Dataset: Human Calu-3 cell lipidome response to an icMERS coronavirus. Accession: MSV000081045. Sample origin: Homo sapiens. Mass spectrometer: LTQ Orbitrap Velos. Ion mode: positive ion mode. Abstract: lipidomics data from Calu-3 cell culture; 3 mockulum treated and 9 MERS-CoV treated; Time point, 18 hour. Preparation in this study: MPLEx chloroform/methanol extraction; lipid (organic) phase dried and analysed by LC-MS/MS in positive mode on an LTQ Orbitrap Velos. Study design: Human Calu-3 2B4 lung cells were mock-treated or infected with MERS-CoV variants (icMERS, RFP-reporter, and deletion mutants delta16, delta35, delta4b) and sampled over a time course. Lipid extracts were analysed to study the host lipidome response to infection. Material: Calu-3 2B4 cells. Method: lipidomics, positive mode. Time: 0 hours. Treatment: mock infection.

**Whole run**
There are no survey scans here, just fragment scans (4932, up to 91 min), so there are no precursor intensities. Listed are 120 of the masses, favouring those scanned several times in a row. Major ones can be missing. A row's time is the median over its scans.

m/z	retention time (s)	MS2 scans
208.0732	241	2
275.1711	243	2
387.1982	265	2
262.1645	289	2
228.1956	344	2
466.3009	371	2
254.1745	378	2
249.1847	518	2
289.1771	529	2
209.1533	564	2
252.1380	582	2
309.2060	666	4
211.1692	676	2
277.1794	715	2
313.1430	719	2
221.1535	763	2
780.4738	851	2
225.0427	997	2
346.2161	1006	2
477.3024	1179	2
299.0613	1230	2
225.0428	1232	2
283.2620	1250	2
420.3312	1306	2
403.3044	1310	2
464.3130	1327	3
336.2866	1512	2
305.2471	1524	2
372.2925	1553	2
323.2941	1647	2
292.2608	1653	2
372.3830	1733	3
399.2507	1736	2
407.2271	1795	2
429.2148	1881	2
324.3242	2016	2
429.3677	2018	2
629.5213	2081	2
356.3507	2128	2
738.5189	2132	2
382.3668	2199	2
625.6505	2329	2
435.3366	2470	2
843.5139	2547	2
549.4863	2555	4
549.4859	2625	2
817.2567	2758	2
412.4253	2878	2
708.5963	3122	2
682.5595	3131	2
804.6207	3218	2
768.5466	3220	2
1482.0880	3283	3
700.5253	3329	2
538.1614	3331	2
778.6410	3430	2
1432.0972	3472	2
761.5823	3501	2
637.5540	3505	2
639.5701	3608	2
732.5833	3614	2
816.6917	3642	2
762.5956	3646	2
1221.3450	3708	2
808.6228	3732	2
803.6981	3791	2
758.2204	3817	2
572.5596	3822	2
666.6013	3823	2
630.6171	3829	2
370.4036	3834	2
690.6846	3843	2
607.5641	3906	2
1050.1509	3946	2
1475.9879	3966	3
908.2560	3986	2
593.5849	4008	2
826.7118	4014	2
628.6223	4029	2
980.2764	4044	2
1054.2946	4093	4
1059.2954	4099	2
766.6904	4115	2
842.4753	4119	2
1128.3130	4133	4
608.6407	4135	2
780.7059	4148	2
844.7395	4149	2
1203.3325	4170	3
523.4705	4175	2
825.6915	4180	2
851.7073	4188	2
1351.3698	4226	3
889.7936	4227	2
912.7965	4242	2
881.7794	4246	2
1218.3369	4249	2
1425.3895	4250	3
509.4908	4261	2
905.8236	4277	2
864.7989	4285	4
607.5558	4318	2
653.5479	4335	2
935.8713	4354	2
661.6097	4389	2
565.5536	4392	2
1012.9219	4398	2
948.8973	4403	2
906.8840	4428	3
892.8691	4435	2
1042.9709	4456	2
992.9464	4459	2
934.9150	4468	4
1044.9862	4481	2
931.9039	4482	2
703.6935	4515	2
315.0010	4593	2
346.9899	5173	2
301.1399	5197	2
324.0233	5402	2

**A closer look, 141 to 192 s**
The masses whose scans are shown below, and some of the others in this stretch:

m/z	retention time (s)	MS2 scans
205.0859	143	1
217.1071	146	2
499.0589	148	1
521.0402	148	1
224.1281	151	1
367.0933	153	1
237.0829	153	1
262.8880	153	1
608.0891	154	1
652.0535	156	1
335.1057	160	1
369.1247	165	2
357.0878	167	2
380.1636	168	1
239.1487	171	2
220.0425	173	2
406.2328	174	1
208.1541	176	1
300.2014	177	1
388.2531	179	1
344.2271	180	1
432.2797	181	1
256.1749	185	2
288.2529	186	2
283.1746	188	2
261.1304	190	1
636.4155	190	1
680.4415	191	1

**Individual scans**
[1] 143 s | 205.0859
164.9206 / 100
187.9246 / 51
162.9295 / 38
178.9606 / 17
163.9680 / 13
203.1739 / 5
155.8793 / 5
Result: Reads as inorganic or metal-containing ion.

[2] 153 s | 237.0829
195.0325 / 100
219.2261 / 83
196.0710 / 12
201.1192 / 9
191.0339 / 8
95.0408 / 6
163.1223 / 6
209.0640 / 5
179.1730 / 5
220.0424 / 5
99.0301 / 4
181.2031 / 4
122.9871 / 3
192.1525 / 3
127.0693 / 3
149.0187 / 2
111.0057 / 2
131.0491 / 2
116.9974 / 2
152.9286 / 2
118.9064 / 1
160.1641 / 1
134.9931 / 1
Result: Reads as inorganic or metal-containing ion. This scan alone may not settle the call.

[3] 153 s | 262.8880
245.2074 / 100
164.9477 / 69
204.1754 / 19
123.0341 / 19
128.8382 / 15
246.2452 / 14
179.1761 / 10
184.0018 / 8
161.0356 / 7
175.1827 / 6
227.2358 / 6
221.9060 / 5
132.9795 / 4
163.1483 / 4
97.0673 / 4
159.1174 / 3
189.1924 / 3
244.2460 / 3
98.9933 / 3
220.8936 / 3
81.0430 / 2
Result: Reads as inorganic or metal-containing ion. This scan alone may not settle the call.

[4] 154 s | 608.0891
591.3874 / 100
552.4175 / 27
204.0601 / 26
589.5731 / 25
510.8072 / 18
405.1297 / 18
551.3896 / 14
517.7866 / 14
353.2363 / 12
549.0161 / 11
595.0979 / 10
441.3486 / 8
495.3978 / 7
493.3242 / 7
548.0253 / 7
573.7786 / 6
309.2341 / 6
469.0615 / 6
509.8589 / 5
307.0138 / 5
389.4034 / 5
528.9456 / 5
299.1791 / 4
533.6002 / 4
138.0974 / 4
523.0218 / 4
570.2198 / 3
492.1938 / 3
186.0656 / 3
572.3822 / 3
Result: Tentative composition C17H28N3O17P2+. This scan alone may not settle the call. Some main peaks are unassigned, so the spectrum may be mixed.

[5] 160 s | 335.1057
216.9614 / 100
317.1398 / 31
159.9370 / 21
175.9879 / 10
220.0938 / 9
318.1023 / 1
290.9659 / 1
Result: Composition C16H19N2O4S+; not identified further. This scan alone may not settle the call. Some main peaks are unassigned, so the spectrum may be mixed.

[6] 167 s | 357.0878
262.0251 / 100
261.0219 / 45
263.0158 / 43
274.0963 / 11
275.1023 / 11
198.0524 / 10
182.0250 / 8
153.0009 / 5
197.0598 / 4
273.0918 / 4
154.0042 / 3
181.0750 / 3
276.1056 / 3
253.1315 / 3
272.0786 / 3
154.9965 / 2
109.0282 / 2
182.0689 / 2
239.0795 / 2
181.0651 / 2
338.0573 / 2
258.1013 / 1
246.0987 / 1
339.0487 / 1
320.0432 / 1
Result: Composition C16H18N2NaO4S+; not identified further.

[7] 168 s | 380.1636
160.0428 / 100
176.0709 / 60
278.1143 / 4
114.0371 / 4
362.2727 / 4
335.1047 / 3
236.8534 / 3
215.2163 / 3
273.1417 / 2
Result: Tentative composition C18H26N3O4S+. This scan alone may not settle the call.
Annotated peaks: 114.0371 = C5H8NS+ | 160.0428 = C6H10NO2S+ | 176.0709 = C10H10NO2+ | 278.1143 = C13H16N3O4+

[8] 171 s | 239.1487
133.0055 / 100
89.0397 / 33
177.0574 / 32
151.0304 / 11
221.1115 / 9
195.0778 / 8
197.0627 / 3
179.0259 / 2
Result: Composition C10H23O6+; not identified further. This scan alone may not settle the call. Some main peaks are unassigned, so the spectrum may be mixed.

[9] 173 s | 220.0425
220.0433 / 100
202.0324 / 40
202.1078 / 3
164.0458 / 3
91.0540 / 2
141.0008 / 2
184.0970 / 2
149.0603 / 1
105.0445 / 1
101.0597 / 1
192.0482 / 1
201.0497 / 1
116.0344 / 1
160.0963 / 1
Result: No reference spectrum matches. Tentative formulas, best first: C11H10NO2S+ 0.89; C5H11NNaO7+ 0.10. If right, neutral C11H9NO2S, [M+H]+. Assuming C11H10NO2S+: peaks explained: 202.0324 C11H8NOS+, 141.0008 C6H5O2S+, 91.0540 C7H7+. Neutral losses: H2O to 202.0324.

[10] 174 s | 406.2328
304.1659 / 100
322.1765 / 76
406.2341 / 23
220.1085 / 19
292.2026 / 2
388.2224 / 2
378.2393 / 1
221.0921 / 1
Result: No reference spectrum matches. Tentative formulas, best first: C21H32N3O5+ 0.68. If right, neutral C21H31N3O5, [M+H]+. Assuming C21H32N3O5+: fragment formulas: 322.1765 C16H24N3O4+, 304.1659 C16H22N3O3+, 220.1085 C11H14N3O2+.

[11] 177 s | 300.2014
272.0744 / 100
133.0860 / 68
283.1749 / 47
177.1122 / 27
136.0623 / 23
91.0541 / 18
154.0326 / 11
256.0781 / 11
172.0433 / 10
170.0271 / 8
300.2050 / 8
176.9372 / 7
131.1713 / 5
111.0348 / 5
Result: Composition C12H30NO7+; not identified further. This scan alone may not settle the call.

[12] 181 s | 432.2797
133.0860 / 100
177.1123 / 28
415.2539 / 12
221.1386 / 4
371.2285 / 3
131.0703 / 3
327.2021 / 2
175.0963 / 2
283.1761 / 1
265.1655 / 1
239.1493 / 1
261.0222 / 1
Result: [M+NH4]+ of C18H38O10; best candidate, uncertain: Nonaethylene glycol, OCCOCCOCCOCCOCCOCCOCCOCCOCCO.
Structure candidates for C18H38O10 [M+NH4]+, most likely first: Nonaethylene glycol, OCCOCCOCCOCCOCCOCCOCCOCCOCCO (0.59) | other (0.41)
Annotated peaks: 133.0860 = C6H13O3+ | 177.1123 = C8H17O4+ | 221.1386 = C10H21O5+ | 415.2539 = C18H39O10+ (NH3 lost)

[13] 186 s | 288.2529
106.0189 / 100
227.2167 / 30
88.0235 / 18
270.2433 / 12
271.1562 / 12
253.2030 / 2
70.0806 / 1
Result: Tentative composition C16H34NO3+. Some main peaks are unassigned, so the spectrum may be mixed.

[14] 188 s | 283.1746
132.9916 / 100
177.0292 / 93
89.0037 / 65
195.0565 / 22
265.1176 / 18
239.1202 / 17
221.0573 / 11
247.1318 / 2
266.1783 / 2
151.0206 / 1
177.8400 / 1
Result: Composition C12H27O7+; not identified further. This scan alone may not settle the call. Some main peaks are unassigned, so the spectrum may be mixed.

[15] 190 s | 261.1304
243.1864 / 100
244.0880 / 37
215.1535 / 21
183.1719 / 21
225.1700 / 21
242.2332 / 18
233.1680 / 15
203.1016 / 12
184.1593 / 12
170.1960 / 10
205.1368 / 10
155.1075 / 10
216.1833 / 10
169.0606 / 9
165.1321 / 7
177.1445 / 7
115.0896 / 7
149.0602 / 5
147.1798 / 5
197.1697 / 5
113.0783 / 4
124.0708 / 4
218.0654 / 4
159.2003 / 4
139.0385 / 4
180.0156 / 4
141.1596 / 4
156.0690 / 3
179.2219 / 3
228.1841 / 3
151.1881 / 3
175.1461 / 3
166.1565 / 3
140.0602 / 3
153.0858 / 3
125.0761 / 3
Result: Tentative composition C10H22NaO6+. This ion alone may not settle the call. Some main peaks are unassigned, so the spectrum may be mixed.

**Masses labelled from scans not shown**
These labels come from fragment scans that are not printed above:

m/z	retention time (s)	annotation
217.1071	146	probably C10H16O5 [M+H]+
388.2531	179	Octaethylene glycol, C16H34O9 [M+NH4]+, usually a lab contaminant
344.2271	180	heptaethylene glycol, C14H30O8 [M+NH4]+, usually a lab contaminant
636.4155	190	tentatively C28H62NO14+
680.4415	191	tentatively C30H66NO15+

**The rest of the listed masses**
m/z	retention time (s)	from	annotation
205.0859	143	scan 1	probably an inorganic or metal-containing ion
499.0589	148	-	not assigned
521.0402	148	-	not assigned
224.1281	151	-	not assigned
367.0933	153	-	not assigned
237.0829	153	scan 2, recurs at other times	probably an inorganic or metal-containing ion (perhaps background, or a peak's tail)
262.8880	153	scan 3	probably an inorganic or metal-containing ion
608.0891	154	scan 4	tentatively C17H28N3O17P2+ (the spectrum may be mixed)
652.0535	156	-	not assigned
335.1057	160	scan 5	probably C16H19N2O4S+ (the spectrum may be mixed)
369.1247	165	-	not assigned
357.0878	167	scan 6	probably C16H18N2NaO4S+
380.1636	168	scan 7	tentatively C18H26N3O4S+
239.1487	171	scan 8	probably C10H23O6+ (the spectrum may be mixed)
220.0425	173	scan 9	not assigned
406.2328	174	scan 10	not assigned
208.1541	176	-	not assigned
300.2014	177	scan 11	probably C12H30NO7+
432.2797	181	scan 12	tentatively Nonaethylene glycol, C18H38O10 [M+NH4]+, usually a lab contaminant
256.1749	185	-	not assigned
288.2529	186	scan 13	tentatively C16H34NO3+ (the spectrum may be mixed)
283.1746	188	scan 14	probably C12H27O7+ (the spectrum may be mixed)
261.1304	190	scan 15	tentatively C10H22NaO6+ (the spectrum may be mixed)